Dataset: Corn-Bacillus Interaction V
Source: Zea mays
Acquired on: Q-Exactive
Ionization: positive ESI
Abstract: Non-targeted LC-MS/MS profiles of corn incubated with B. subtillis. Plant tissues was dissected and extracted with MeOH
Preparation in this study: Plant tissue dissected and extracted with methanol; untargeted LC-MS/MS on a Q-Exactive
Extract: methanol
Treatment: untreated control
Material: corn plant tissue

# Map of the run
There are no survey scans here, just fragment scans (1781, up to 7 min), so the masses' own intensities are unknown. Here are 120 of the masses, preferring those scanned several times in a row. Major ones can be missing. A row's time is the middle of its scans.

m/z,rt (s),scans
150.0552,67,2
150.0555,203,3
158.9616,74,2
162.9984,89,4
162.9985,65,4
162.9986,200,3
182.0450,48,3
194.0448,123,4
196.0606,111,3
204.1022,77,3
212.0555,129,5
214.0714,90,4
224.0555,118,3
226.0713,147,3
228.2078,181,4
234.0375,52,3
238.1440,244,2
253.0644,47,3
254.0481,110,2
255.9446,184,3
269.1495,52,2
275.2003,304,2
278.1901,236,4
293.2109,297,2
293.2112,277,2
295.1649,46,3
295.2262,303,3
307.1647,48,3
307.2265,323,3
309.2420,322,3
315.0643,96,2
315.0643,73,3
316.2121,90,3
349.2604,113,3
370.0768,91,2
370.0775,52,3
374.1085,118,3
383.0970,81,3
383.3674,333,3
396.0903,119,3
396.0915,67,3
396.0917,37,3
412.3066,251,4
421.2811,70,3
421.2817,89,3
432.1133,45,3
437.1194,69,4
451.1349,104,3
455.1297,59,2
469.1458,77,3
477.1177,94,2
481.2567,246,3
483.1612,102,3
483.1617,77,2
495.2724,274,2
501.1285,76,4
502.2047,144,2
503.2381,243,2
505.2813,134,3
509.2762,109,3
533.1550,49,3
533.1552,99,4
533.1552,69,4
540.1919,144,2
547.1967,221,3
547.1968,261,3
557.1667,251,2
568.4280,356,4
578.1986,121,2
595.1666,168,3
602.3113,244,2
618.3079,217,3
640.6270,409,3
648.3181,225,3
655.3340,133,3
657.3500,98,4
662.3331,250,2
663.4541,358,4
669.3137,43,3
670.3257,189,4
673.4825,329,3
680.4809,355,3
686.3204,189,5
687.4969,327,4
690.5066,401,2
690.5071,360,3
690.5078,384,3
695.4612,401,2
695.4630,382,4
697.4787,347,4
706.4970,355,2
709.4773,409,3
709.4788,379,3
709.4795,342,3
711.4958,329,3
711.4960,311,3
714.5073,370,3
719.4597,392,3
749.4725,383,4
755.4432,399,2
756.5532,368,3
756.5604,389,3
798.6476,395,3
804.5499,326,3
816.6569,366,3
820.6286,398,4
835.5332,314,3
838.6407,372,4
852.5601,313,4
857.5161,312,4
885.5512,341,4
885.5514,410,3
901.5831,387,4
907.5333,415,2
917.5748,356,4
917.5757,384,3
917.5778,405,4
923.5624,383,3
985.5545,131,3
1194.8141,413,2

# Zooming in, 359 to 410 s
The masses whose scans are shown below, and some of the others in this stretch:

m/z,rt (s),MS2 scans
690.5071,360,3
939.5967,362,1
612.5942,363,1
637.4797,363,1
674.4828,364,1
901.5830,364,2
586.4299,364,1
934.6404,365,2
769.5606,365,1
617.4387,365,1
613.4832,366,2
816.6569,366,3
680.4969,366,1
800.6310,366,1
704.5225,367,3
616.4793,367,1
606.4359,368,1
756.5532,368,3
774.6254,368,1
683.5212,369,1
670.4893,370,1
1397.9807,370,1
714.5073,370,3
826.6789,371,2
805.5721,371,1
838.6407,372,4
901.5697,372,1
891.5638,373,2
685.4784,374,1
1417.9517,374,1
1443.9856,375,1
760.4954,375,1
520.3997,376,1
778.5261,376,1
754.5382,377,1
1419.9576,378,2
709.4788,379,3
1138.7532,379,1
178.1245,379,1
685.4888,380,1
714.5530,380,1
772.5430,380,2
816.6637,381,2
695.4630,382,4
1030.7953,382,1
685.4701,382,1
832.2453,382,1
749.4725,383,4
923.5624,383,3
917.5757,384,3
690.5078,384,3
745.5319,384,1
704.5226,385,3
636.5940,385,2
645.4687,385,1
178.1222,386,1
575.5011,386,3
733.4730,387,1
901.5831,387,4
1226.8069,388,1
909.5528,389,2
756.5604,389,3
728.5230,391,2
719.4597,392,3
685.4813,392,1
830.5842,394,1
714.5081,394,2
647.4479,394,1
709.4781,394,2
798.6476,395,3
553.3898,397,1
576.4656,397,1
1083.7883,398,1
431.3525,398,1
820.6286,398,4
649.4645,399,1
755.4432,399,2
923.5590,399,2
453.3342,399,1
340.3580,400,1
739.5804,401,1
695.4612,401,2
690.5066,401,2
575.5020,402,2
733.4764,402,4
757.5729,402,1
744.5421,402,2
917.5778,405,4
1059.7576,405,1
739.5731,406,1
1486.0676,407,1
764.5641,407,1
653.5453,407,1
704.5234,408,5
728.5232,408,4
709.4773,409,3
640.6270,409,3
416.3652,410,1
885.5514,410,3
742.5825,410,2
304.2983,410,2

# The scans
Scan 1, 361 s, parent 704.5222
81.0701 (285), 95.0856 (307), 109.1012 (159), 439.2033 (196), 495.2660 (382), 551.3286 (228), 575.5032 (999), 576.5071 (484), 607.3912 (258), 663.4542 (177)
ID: Tentatively CCCCC=CCC=CCCCCCCCC(=O)OC(COC(=O)CCCCCCCCCCCCCCCC)COP(=O)(O)OC or a related isomer (C38H71O8P, [M+NH4]+).

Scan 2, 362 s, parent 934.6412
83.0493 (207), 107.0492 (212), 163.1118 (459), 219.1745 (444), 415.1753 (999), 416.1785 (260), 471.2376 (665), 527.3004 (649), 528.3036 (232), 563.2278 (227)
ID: Likely CC(C)(C)c1cc(CCC(=O)OCC(CO)(COC(=O)CCc2cc(C(C)(C)C)c(O)c(C(C)(C)C)c2)COC(=O)CCc2cc(C(C)(C)C)c(O)c(C(C)(C)C)c2)cc(C(C)(C)C)c1O (C56H84O10, [M+NH4]+).
Ranked candidates for C56H84O10 [M+NH4]+: CC(C)(C)c1cc(CCC(=O)OCC(CO)(COC(=O)CCc2cc(C(C)(C)C)c(O)c(C(C)(C)C)c2)COC(=O)CCc2cc(C(C)(C)C)c(O)c(C(C)(C)C)c2)cc(C(C)(C)C)c1O: 0.75; none of these: 0.25
Peak formulas, by exact mass: m/z 83.0493 C5H7O+; m/z 107.0492 C7H7O+ hydroxybenzyl; m/z 163.1118 C11H15O+; m/z 219.1745 C15H23O+ (piece *Cc1cc(C(C)(C)C)c(O)c(C(C)(C)C)c1); m/z 415.1753 C23H27O7+; m/z 471.2376 C27H35O7+; m/z 527.3004 C31H43O7+

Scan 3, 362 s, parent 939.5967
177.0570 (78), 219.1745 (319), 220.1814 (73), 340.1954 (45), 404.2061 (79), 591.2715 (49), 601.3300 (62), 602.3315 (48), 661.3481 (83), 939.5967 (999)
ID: Comes out with scan 2, and the two masses fit one molecule, C56H84O10, as [M+NH4]+ there and [M+Na]+ here. From this scan alone: A weak lead: PI 42:6, C51H87O13P, [M+H]+. A better scan would help confirm this.
Peak formulas, by exact mass: m/z 219.1745 C15H23O+; m/z 220.1814 C15H24O+•; m/z 404.2061 C19H32O9+•; m/z 939.5967 C51H88O13P+ (precursor)

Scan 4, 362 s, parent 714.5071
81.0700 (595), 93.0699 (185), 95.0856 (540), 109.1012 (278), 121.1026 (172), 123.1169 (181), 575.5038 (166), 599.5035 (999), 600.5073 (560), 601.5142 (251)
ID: Best ion formula, uncertain: C39H73NO8P+.
Peak formulas, by exact mass: m/z 81.0700 C6H9+; m/z 93.0699 C7H9+; m/z 95.0856 C7H11+; m/z 109.1012 C8H13+; m/z 123.1169 C9H15+; m/z 575.5038 C37H67O4+

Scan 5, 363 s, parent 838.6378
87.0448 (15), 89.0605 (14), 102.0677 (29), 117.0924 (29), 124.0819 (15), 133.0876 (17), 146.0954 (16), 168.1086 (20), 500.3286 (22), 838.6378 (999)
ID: Best ion formula, uncertain: C46H89NNaO10+. This ion alone may not settle the call.

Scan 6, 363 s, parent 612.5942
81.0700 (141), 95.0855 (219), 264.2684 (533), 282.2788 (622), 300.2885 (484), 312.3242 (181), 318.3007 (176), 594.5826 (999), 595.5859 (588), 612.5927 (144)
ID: A weak lead: Cer 38:0;O3, C38H77NO4, [M+H]+.
Peak formulas, by exact mass: m/z 81.0700 C6H9+; m/z 95.0855 C7H11+; m/z 264.2684 C18H34N+; m/z 282.2788 C18H36NO+; m/z 300.2885 C18H38NO2+; m/z 318.3007 C18H40NO3+; m/z 594.5826 C38H76NO3+ loss of H2O; m/z 612.5927 C38H78NO4+ (precursor)

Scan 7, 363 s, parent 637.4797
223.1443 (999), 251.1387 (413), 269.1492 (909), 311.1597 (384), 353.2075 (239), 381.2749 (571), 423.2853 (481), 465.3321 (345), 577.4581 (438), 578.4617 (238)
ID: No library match. Candidate ion formulas, none certain: C36H65N2O7+ 0.42. Mass differences fit C2H4O2 to 577.4581.

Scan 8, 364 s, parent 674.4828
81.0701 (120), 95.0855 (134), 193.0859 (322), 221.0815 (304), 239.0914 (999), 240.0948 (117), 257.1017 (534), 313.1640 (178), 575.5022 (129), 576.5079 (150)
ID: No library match. No confident formula. Mass differences fit H3PO4 to 576.5079. Small ions: 95.0855 C7H11+, 81.0701 C6H9+.

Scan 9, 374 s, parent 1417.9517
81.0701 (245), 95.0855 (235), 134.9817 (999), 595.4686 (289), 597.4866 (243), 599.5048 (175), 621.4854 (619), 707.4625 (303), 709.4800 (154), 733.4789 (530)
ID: Best ion formula, uncertain: C80H139O16P2+. This ion alone may not settle the call. Some main peaks are unassigned, so the spectrum may be mixed.

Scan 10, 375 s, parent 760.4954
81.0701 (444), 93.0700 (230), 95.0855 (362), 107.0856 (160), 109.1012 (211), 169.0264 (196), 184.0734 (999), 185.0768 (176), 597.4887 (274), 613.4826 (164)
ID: Precursor ion composition C43H71NO8P+; no structure assigned.
Peak formulas, by exact mass: m/z 81.0701 C6H9+; m/z 93.0700 C7H9+; m/z 95.0855 C7H11+; m/z 107.0856 C8H11+; m/z 109.1012 C8H13+; m/z 169.0264 C4H10O5P+; m/z 184.0734 C5H15NO4P+; m/z 597.4887 C39H65O4+; m/z 613.4826 C39H65O5+

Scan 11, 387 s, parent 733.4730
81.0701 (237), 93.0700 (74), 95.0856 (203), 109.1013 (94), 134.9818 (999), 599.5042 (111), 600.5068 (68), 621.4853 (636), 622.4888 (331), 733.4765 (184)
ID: Tentatively CCCCCC=CCC=CCCCCCCCC(=O)OCC(COP(=O)(O)OC)OC(=O)CCCCCCCC=CCC=CCCCCC or a related isomer (C40H71O8P, [M+Na]+). A better scan would help confirm this.
Peak formulas, by exact mass: m/z 81.0701 C6H9+; m/z 93.0700 C7H9+; m/z 95.0856 C7H11+; m/z 109.1013 C8H13+; m/z 134.9818 CH5NaO4P+; m/z 733.4765 C40H71NaO8P+ (precursor)

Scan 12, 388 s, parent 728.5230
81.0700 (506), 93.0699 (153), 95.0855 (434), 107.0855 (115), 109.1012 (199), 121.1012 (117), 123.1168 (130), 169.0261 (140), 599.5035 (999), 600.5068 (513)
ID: Likely CCCCCC=CCC=CCCCCCCCC(=O)OCC(COP(=O)(O)OC)OC(=O)CCCCCCCC=CCC=CCCCCC or a close isomer (C40H71O8P, [M+NH4]+).
Peak formulas, by exact mass: m/z 81.0700 C6H9+; m/z 93.0699 C7H9+; m/z 95.0855 C7H11+; m/z 107.0855 C8H11+; m/z 109.1012 C8H13+; m/z 121.1012 C9H13+; m/z 123.1168 C9H15+; m/z 169.0261 C4H10O5P+; m/z 599.5035 C39H67O4+

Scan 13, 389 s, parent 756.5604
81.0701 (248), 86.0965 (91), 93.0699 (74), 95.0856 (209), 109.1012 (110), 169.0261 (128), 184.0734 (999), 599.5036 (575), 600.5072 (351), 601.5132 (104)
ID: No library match. Candidate ion formulas, none certain: C40H79NNaO10+ 0.15. Small ions: 109.1012 C8H13+, 95.0856 C7H11+, 93.0699 C7H9+, 86.0965 C5H12N+, 81.0701 C6H9+.

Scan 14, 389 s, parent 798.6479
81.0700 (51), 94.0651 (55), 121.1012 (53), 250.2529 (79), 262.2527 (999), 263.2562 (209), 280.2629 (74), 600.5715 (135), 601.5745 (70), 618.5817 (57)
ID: A weak lead: HexCer 40:2;O3, C46H87NO9, [M+H]+.
Peak formulas, by exact mass: m/z 81.0700 C6H9+; m/z 94.0651 C6H8N+; m/z 121.1012 C9H13+; m/z 250.2529 C17H32N+; m/z 262.2527 C18H32N+; m/z 280.2629 C18H34NO+; m/z 600.5715 C40H74NO2+; m/z 618.5817 C40H76NO3+

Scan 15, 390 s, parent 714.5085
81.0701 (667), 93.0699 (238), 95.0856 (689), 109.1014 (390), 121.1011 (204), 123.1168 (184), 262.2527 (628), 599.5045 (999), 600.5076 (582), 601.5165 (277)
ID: The ion is C39H73NO8P+. Likely class: Glycerophospholipids. A better scan would help confirm this.
Peak formulas, by exact mass: m/z 81.0701 C6H9+; m/z 93.0699 C7H9+; m/z 95.0856 C7H11+; m/z 109.1014 C8H13+; m/z 121.1011 C9H13+; m/z 123.1168 C9H15+; m/z 262.2527 C18H32N+

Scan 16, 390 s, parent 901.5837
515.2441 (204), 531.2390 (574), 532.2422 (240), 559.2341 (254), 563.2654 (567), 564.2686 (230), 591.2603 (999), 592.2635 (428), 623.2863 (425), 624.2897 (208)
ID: Ion C56H77N4O6+, likely [M+H]+ of C56H76N4O6; structure open.
Ranked candidates for C56H76N4O6 [M+H]+: C=CC1=C(C)C2=NC1=CC1=NC(=CC3=C(C)C4=C(O)C(OC)(C(=O)OC)C(=C5NC(=C2)C(C)C5CCC(=O)OCC=C(C)CCCC(C)CCCC(C)CCCC(C)C)C4=N3)C(CC)=C1C: 0.19; none of these: 0.81
Peak formulas, by exact mass: m/z 531.2390 C33H31N4O3+; m/z 559.2341 C34H31N4O4+; m/z 563.2654 C34H35N4O4+; m/z 591.2603 C35H35N4O5+; m/z 623.2863 C36H39N4O6+

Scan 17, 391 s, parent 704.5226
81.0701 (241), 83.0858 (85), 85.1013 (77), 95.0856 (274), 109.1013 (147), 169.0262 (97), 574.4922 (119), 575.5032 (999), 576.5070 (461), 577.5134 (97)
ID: Tentatively CCCCCC=CCC=CCCCCCCCC(=O)OC(COC(=O)CCCCCCCCCCCCCCC)COP(=O)(O)OC or a related isomer (C38H71O8P, [M+NH4]+). Likely class: Glycerophospholipids.
Peak formulas, by exact mass: m/z 81.0701 C6H9+; m/z 83.0858 C6H11+; m/z 85.1013 C6H13+; m/z 95.0856 C7H11+; m/z 109.1013 C8H13+; m/z 169.0262 C4H10O5P+; m/z 575.5032 C37H67O4+

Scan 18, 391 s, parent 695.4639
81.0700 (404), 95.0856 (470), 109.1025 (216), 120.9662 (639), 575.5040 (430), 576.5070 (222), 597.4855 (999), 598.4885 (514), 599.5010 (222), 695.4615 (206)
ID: Best ion formula, uncertain: C37H69NaO8P+.
Peak formulas, by exact mass: m/z 81.0700 C6H9+; m/z 95.0856 C7H11+; m/z 575.5040 C35H68NaO4+; m/z 597.4855 C37H66NaO4+ loss of H3PO4; m/z 599.5010 C37H68NaO4+ loss of HO4P; m/z 695.4615 C37H69NaO8P+ (precursor)

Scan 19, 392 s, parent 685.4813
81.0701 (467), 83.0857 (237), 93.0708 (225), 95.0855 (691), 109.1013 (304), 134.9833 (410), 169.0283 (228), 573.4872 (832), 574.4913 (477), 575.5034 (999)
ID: Tentatively CCC=CCC=CCC=CCCCCCCCC(=O)OC(COC(=O)CCCCCCCCCCCCCCC)COP(=O)(O)OC or a related isomer (C38H69O8P, [M+H]+).
Peak formulas, by exact mass: m/z 81.0701 C6H9+; m/z 83.0857 C6H11+; m/z 93.0708 C7H9+; m/z 95.0855 C7H11+; m/z 109.1013 C8H13+; m/z 134.9833 C3H4O4P+; m/z 573.4872 C37H65O4+; m/z 575.5034 C37H67O4+

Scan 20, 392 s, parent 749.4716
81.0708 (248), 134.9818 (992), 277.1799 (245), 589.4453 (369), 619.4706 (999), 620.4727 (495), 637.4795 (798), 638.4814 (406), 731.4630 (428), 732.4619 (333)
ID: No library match. No confident formula. Mass differences fit H2O to 731.4630. Small ions: 81.0708 C6H9+.

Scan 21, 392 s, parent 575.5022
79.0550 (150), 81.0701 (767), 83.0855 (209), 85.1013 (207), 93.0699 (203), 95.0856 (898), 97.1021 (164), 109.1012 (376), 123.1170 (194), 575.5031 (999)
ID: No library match. Candidate ion formulas, none certain: C37H67O4+ 0.72. The first would be C37H66O4 as [M+H]+. Assuming C37H67O4+: assigned product ions: 123.1170 C9H15+, 109.1012 C8H13+, 97.1021 C7H13+, 95.0856 C7H11+, 93.0699 C7H9+, 85.1013 C6H13+, 83.0855 C6H11+, 81.0701 C6H9+, 79.0550 C6H7+.

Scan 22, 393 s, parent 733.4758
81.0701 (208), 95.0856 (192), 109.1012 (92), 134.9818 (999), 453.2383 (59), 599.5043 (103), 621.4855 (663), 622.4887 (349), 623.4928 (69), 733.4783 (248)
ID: Tentatively CCCCCC=CCC=CCCCCCCCC(=O)OCC(COP(=O)(O)OC)OC(=O)CCCCCCCC=CCC=CCCCCC or a related isomer (C40H71O8P, [M+Na]+).
Peak formulas, by exact mass: m/z 81.0701 C6H9+; m/z 95.0856 C7H11+; m/z 109.1012 C8H13+; m/z 134.9818 CH5NaO4P+; m/z 733.4783 C40H71NaO8P+ (precursor)

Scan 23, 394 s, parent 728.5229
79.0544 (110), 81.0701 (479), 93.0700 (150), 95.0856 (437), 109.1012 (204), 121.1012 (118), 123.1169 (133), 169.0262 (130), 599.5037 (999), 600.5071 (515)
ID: Likely CCCCCC=CCC=CCCCCCCCC(=O)OCC(COP(=O)(O)OC)OC(=O)CCCCCCCC=CCC=CCCCCC or a close isomer (C40H71O8P, [M+NH4]+).
Peak formulas, by exact mass: m/z 79.0544 C6H7+; m/z 81.0701 C6H9+; m/z 93.0700 C7H9+; m/z 95.0856 C7H11+; m/z 109.1012 C8H13+; m/z 121.1012 C9H13+; m/z 123.1169 C9H15+; m/z 169.0262 C4H10O5P+; m/z 599.5037 C39H67O4+

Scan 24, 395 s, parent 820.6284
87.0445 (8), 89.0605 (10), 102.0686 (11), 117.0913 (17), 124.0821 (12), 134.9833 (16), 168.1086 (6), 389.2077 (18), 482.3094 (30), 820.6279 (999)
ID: Elutes with scan 14, and together they fit one molecule, C46H87NO9, as [M+H]+ there and [M+Na]+ here. Likely the lipid HexCer 40:2;O3 (C46H87NO9, [M+Na]+). This ion alone may not settle the call.
Peak formulas, by exact mass: m/z 87.0445 C4H7O2+; m/z 117.0913 C6H13O2+; m/z 820.6279 C46H87NNaO9+ (precursor)

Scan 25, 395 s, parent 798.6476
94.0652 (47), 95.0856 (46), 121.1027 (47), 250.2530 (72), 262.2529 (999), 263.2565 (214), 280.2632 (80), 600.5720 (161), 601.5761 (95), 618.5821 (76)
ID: Appears at about the same time as scan 24, and the two masses fit one molecule, C46H87NO9, as [M+Na]+ there and [M+H]+ here. A weak lead: HexCer 40:2;O3, C46H87NO9, [M+H]+.
Peak formulas, by exact mass: m/z 94.0652 C6H8N+; m/z 95.0856 C7H11+; m/z 250.2530 C17H32N+; m/z 262.2529 C18H32N+; m/z 280.2632 C18H34NO+; m/z 600.5720 C40H74NO2+; m/z 601.5761 C37H77O5+; m/z 618.5821 C40H76NO3+

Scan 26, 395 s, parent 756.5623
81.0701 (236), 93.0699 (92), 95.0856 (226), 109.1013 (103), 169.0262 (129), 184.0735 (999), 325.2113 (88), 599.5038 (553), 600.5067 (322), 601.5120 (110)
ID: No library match. No confident formula. Small ions: 109.1013 C8H13+, 95.0856 C7H11+, 93.0699 C7H9+, 81.0701 C6H9+.

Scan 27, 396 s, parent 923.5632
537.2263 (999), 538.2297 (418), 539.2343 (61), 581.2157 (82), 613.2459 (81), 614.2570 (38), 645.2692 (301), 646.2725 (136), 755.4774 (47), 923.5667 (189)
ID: Best ion formula, uncertain: C56H76N4NaO6+. This ion alone may not settle the call.
Peak formulas, by exact mass: m/z 581.2157 C34H30N4NaO4+; m/z 613.2459 C35H34N4NaO5+; m/z 923.5667 C56H76N4NaO6+ (precursor)

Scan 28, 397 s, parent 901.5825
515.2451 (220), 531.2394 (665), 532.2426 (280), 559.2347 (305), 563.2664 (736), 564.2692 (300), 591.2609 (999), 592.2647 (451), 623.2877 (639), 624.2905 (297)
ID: Ion C56H77N4O6+, likely [M+H]+ of C56H76N4O6; structure open.
Ranked candidates for C56H76N4O6 [M+H]+: C=CC1=C(C)C2=NC1=CC1=NC(=CC3=C(C)C4=C(O)C(OC)(C(=O)OC)C(=C5NC(=C2)C(C)C5CCC(=O)OCC=C(C)CCCC(C)CCCC(C)CCCC(C)C)C4=N3)C(CC)=C1C: 0.19; none of these: 0.81
Peak formulas, by exact mass: m/z 531.2394 C33H31N4O3+; m/z 559.2347 C34H31N4O4+; m/z 563.2664 C34H35N4O4+; m/z 591.2609 C35H35N4O5+; m/z 623.2877 C36H39N4O6+

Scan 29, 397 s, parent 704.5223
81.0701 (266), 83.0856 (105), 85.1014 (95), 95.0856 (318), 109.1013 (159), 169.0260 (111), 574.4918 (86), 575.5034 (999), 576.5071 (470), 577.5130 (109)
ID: Ion C38H75NO8P+, likely [M+NH4]+ of C38H71O8P; structure open. Likely class: Glycerophospholipids.
Peak formulas, by exact mass: m/z 81.0701 C6H9+; m/z 83.0856 C6H11+; m/z 85.1014 C6H13+; m/z 95.0856 C7H11+; m/z 109.1013 C8H13+; m/z 169.0260 C4H10O5P+; m/z 575.5034 C37H67O4+

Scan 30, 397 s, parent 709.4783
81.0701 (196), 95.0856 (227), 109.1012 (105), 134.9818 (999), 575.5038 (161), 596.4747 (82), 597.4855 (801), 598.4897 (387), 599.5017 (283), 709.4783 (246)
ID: Ion C38H71NaO8P+, likely [M+Na]+ of C38H71O8P; structure open. Likely class: Glycerophospholipids.
Ranked candidates for C38H71O8P [M+Na]+: CCCCCC=CCC=CCCCCCCCC(=O)OC(COC(=O)CCCCCCCCCCCCCCC)COP(=O)(O)OC: 0.21; CCCC=CCC=CCCCCCCCC(=O)OC(COC(=O)CCCCCCCCCCCCCCCCC)COP(=O)(O)OC: 0.04; CCCCCC=CCC=CCCCCCCCCCC(=O)OC(COC(=O)CCCCCCCCCCCCC)COP(=O)(O)OC: 0.03; CCCCCCC=CCC=CCCCCCCCC(=O)OC(COC(=O)CCCCCCCCCCCCCC)COP(=O)(O)OC: 0.03; none of these: 0.69
Peak formulas, by exact mass: m/z 81.0701 C6H9+; m/z 95.0856 C7H11+; m/z 109.1012 C8H13+; m/z 134.9818 CH5NaO4P+; m/z 599.5017 C37H68NaO4+; m/z 709.4783 C38H71NaO8P+ (precursor)

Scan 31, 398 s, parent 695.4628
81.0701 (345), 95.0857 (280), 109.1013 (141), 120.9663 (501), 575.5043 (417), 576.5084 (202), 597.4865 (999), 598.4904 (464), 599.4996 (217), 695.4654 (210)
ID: Ion C37H69NaO8P+, likely [M+Na]+ of C37H69O8P; structure open. Likely class: Glycerophospholipids.
Peak formulas, by exact mass: m/z 81.0701 C6H9+; m/z 95.0857 C7H11+; m/z 109.1013 C8H13+; m/z 575.5043 C35H68NaO4+; m/z 597.4865 C37H66NaO4+ loss of H3PO4; m/z 599.4996 C37H68NaO4+ loss of HO4P; m/z 695.4654 C37H69NaO8P+ (precursor)

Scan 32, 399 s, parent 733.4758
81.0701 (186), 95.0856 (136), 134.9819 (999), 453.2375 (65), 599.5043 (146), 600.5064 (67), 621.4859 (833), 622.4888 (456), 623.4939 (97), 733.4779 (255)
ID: Tentatively CCCCCC=CCC=CCCCCCCCC(=O)OCC(COP(=O)(O)OC)OC(=O)CCCCCCCC=CCC=CCCCCC or a related isomer (C40H71O8P, [M+Na]+). A better scan would help confirm this.
Peak formulas, by exact mass: m/z 81.0701 C6H9+; m/z 95.0856 C7H11+; m/z 134.9819 CH5NaO4P+; m/z 733.4779 C40H71NaO8P+ (precursor)

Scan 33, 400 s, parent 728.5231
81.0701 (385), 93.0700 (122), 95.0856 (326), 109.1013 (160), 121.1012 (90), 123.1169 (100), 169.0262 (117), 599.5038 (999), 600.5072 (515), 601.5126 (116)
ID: Likely CCCCCC=CCC=CCCCCCCCC(=O)OCC(COP(=O)(O)OC)OC(=O)CCCCCCCC=CCC=CCCCCC or a close isomer (C40H71O8P, [M+NH4]+).
Peak formulas, by exact mass: m/z 81.0701 C6H9+; m/z 93.0700 C7H9+; m/z 95.0856 C7H11+; m/z 109.1013 C8H13+; m/z 121.1012 C9H13+; m/z 123.1169 C9H15+; m/z 169.0262 C4H10O5P+; m/z 599.5038 C39H67O4+

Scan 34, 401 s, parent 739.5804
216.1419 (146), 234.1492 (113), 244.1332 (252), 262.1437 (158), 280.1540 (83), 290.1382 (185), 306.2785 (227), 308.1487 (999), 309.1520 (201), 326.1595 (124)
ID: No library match. Candidate ion formulas, none certain: C42H79N2O8+ 0.08.

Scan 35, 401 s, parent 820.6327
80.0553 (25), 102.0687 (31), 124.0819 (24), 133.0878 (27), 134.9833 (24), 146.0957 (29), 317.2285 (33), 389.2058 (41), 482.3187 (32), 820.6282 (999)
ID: This mass peaks at the same time as that of scan 14, and together they fit one molecule, C46H87NO9, as [M+H]+ there and [M+Na]+ here. Likely the lipid HexCer 40:2;O3 (C46H87NO9, [M+Na]+). This ion alone may not settle the call.
Peak formulas, by exact mass: m/z 146.0957 C10H12N+; m/z 317.2285 C24H29+; m/z 389.2058 C18H31NO8+•; m/z 820.6282 C46H87NNaO9+ (precursor)

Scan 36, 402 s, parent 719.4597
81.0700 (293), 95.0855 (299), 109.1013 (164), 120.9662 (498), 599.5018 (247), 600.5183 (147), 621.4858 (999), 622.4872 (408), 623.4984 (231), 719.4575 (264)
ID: A weak lead: PA 36:4, C39H69O8P, [M+Na]+. This ion alone may not settle the call.
Peak formulas, by exact mass: m/z 81.0700 C6H9+; m/z 95.0855 C7H11+; m/z 109.1013 C8H13+; m/z 599.5018 C37H68NaO4+; m/z 621.4858 C39H66NaO4+ loss of H3PO4; m/z 623.4984 C39H68NaO4+ loss of HO4P; m/z 719.4575 C39H69NaO8P+ (precursor)

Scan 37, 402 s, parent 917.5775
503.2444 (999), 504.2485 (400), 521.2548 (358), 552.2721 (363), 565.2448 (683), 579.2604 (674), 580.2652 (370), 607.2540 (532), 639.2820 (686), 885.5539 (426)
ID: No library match. No confident formula. Mass differences fit CH4O to 885.5539.

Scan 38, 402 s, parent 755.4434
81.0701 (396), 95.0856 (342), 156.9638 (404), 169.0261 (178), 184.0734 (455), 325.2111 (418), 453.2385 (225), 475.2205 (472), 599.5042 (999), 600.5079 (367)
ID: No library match. No confident formula. Small ions: 95.0856 C7H11+, 81.0701 C6H9+.

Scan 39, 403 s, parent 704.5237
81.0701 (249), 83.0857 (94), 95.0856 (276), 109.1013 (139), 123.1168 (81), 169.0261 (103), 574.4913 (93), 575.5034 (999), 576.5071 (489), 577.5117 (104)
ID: Ion C38H75NO8P+, likely [M+NH4]+ of C38H71O8P; structure open. Likely class: Glycerophospholipids.
Peak formulas, by exact mass: m/z 81.0701 C6H9+; m/z 83.0857 C6H11+; m/z 95.0856 C7H11+; m/z 109.1013 C8H13+; m/z 123.1168 C9H15+; m/z 169.0261 C4H10O5P+; m/z 575.5034 C37H67O4+

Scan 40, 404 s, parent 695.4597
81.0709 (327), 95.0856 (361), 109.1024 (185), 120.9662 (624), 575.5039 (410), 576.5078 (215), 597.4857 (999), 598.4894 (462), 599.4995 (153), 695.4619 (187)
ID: Ion C37H69NaO8P+, likely [M+Na]+ of C37H69O8P; structure open. Likely class: Glycerophospholipids.
Peak formulas, by exact mass: m/z 81.0709 C6H9+; m/z 95.0856 C7H11+; m/z 575.5039 C35H68NaO4+; m/z 597.4857 C37H66NaO4+ loss of H3PO4; m/z 599.4995 C37H68NaO4+ loss of HO4P; m/z 695.4619 C37H69NaO8P+ (precursor)

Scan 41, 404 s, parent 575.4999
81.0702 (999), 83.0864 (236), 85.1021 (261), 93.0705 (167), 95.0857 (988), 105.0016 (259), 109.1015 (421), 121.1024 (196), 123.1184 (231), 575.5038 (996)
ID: Best ion formula, uncertain: C37H67O4+. This spectrum alone may not be enough to confirm it.
Peak formulas, by exact mass: m/z 81.0702 C6H9+; m/z 83.0864 C6H11+; m/z 85.1021 C6H13+; m/z 93.0705 C7H9+; m/z 95.0857 C7H11+; m/z 109.1015 C8H13+; m/z 575.5038 C37H67O4+ (precursor)

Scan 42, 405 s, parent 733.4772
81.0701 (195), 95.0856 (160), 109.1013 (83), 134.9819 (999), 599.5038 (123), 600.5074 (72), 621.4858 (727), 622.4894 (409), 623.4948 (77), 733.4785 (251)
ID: Tentatively CCCCCC=CCC=CCCCCCCCC(=O)OCC(COP(=O)(O)OC)OC(=O)CCCCCCCC=CCC=CCCCCC or a related isomer (C40H71O8P, [M+Na]+). A better scan would help confirm this.
Peak formulas, by exact mass: m/z 81.0701 C6H9+; m/z 95.0856 C7H11+; m/z 109.1013 C8H13+; m/z 134.9819 CH5NaO4P+; m/z 733.4785 C40H71NaO8P+ (precursor)

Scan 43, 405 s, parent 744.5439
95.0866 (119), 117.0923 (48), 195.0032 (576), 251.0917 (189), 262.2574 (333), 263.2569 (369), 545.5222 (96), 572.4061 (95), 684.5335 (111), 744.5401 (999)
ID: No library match. No confident formula.

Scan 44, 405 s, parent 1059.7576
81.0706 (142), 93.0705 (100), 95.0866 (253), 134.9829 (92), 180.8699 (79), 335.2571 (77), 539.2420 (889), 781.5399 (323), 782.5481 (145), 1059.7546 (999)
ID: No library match. No confident formula. Small ions: 93.0705 C7H9+, 81.0706 C6H9+.

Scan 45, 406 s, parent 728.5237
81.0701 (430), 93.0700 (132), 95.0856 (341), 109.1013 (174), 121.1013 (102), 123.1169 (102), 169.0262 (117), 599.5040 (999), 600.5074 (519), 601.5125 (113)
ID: Likely CCCCCC=CCC=CCCCCCCCC(=O)OCC(COP(=O)(O)OC)OC(=O)CCCCCCCC=CCC=CCCCCC or a close isomer (C40H71O8P, [M+NH4]+).
Peak formulas, by exact mass: m/z 81.0701 C6H9+; m/z 93.0700 C7H9+; m/z 95.0856 C7H11+; m/z 109.1013 C8H13+; m/z 121.1013 C9H13+; m/z 123.1169 C9H15+; m/z 169.0262 C4H10O5P+; m/z 599.5040 C39H67O4+

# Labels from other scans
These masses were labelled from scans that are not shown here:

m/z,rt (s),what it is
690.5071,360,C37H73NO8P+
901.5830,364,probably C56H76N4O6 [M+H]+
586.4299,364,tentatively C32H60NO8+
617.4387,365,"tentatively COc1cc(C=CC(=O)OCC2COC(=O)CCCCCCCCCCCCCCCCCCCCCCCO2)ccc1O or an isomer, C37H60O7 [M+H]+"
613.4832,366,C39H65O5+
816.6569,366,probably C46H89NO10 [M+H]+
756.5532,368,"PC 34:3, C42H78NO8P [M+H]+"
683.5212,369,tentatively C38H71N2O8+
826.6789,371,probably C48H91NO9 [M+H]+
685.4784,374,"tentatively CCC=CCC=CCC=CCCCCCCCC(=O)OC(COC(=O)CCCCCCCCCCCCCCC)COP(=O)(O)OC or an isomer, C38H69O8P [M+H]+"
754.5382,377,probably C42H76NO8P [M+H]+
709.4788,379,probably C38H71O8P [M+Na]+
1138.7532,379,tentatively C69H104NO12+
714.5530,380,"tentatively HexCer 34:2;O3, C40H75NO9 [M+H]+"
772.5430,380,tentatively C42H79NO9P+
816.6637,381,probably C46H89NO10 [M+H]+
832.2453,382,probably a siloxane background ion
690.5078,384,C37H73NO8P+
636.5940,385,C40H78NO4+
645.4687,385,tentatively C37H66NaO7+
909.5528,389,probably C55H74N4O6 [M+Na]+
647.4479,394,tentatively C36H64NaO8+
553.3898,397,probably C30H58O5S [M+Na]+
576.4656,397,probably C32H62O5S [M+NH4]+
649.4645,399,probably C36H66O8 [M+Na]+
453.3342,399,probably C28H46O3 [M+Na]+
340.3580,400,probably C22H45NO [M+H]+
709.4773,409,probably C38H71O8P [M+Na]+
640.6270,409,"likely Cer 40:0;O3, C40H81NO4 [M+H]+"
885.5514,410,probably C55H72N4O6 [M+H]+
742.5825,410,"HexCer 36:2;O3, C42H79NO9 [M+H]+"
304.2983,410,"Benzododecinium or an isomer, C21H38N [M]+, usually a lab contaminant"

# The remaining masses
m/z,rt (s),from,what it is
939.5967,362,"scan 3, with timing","tentatively PI 42:6, C51H87O13P [M+H]+, though it may just be [M+Na]+ of the molecule that gives 934.6404 (C56H84O10), usually a lab contaminant"
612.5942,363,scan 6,"tentatively Cer 38:0;O3, C38H77NO4 [M+H]+"
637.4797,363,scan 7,unknown
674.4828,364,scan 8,unknown
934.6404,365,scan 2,"likely CC(C)(C)c1cc(CCC(=O)OCC(CO)(COC(=O)CCc2cc(C(C)(C)C)c(O)c(C(C)(C)C)c2)COC(=O)CCc2cc(C(C)(C)C)c(O)c(C(C)(C)C)c2)cc(C(C)(C)C)c1O, C56H84O10 [M+NH4]+, usually a lab contaminant"
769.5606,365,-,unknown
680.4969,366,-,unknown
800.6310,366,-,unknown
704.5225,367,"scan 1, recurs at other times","tentatively CCCCC=CCC=CCCCCCCCC(=O)OC(COC(=O)CCCCCCCCCCCCCCCC)COP(=O)(O)OC or an isomer, C38H71O8P [M+NH4]+ (perhaps background, or a peak's tail)"
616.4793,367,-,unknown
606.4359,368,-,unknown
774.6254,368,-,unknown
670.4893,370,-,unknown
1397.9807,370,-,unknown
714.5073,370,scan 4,tentatively C39H73NO8P+
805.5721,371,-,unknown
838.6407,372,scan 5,tentatively C46H89NNaO10+
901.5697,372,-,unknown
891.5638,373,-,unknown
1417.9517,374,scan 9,tentatively C80H139O16P2+ (the spectrum may be mixed)
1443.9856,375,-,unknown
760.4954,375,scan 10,C43H71NO8P+
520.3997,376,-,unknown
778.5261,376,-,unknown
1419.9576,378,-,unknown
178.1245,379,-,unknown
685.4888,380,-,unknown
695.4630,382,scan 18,tentatively C37H69NaO8P+
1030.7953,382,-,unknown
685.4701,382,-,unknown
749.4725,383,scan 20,unknown
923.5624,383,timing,probably [M+Na]+ of the molecule that gives 901.5831 (C56H76N4O6)
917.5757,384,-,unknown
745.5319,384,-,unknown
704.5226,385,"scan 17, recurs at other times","tentatively CCCCCC=CCC=CCCCCCCCC(=O)OC(COC(=O)CCCCCCCCCCCCCCC)COP(=O)(O)OC or an isomer, C38H71O8P [M+NH4]+ (perhaps background, or a peak's tail)"
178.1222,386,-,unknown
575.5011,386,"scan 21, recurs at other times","unknown (perhaps background, or a peak's tail)"
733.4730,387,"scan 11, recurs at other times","tentatively CCCCCC=CCC=CCCCCCCCC(=O)OCC(COP(=O)(O)OC)OC(=O)CCCCCCCC=CCC=CCCCCC or an isomer, C40H71O8P [M+Na]+ (perhaps background, or a peak's tail)"
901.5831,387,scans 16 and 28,probably C56H76N4O6 [M+H]+
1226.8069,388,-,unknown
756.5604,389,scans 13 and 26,unknown
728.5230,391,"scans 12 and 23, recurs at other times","likely CCCCCC=CCC=CCCCCCCCC(=O)OCC(COP(=O)(O)OC)OC(=O)CCCCCCCC=CCC=CCCCCC or an isomer, C40H71O8P [M+NH4]+ (perhaps background, or a peak's tail)"
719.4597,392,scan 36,"tentatively PA 36:4, C39H69O8P [M+Na]+"
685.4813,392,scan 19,"tentatively CCC=CCC=CCC=CCCCCCCCC(=O)OC(COC(=O)CCCCCCCCCCCCCCC)COP(=O)(O)OC or an isomer, C38H69O8P [M+H]+"
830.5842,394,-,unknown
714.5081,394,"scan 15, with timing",probably [M+NH4]+ of the molecule that gives 719.4597 (tentatively PA 36:4)
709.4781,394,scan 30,probably C38H71O8P [M+Na]+
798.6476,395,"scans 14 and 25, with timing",probably [M+H]+ of the molecule that gives 820.6286 (likely HexCer 40:2;O3)
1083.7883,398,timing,probably [2M+Na]+ of the molecule that gives 553.3898 (C30H58O5S)
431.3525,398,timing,probably [M+H]+ of the molecule that gives 453.3342 (C28H46O3)
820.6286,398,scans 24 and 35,"likely HexCer 40:2;O3, C46H87NO9 [M+Na]+"
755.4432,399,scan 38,unknown
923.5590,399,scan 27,tentatively C56H76N4NaO6+
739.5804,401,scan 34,unknown
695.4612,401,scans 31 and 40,probably C37H69O8P [M+Na]+
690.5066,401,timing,probably [M+NH4]+ of the molecule that gives 695.4612 (C37H69O8P)
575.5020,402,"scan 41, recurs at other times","tentatively C37H67O4+ (perhaps background, or a peak's tail)"
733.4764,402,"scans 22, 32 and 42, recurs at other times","tentatively CCCCCC=CCC=CCCCCCCCC(=O)OCC(COP(=O)(O)OC)OC(=O)CCCCCCCC=CCC=CCCCCC or an isomer, C40H71O8P [M+Na]+ (perhaps background, or a peak's tail)"
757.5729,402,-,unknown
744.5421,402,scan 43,unknown
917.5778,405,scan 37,unknown
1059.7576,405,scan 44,unknown
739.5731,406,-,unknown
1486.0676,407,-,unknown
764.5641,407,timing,probably [M+Na]+ of the molecule that gives 742.5825 (HexCer 36:2;O3)
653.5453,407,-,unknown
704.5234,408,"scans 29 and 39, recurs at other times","probably C38H71O8P [M+NH4]+ (perhaps background, or a peak's tail)"
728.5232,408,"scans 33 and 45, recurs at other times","likely CCCCCC=CCC=CCCCCCCCC(=O)OCC(COP(=O)(O)OC)OC(=O)CCCCCCCC=CCC=CCCCCC or an isomer, C40H71O8P [M+NH4]+ (perhaps background, or a peak's tail)"
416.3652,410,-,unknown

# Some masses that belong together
- At 387 s, 2 masses probably come from one molecule, C56H76N4O6: 901.5831 [M+H]+ and 923.5624 [M+Na]+.
- At 392 s, 2 masses probably come from one molecule, tentatively PA 36:4 (C39H69O8P): 719.4597 [M+Na]+ and 714.5081 [M+NH4]+.
- At 397 s, 2 masses probably come from one molecule, C30H58O5S: 553.3898 [M+Na]+ and 1083.7883 [2M+Na]+.
- At 398 s, 2 masses probably come from one molecule, likely HexCer 40:2;O3 (C46H87NO9): 820.6286 [M+Na]+ and 798.6476 [M+H]+.
- At 399 s, 2 masses probably come from one molecule, C28H46O3: 453.3342 [M+Na]+ and 431.3525 [M+H]+.
- At 401 s, 2 masses probably come from one molecule, C37H69O8P: 695.4612 [M+Na]+ and 690.5066 [M+NH4]+.
- At 410 s, 2 masses probably come from one molecule, HexCer 36:2;O3 (C42H79NO9): 742.5825 [M+H]+ and 764.5641 [M+Na]+.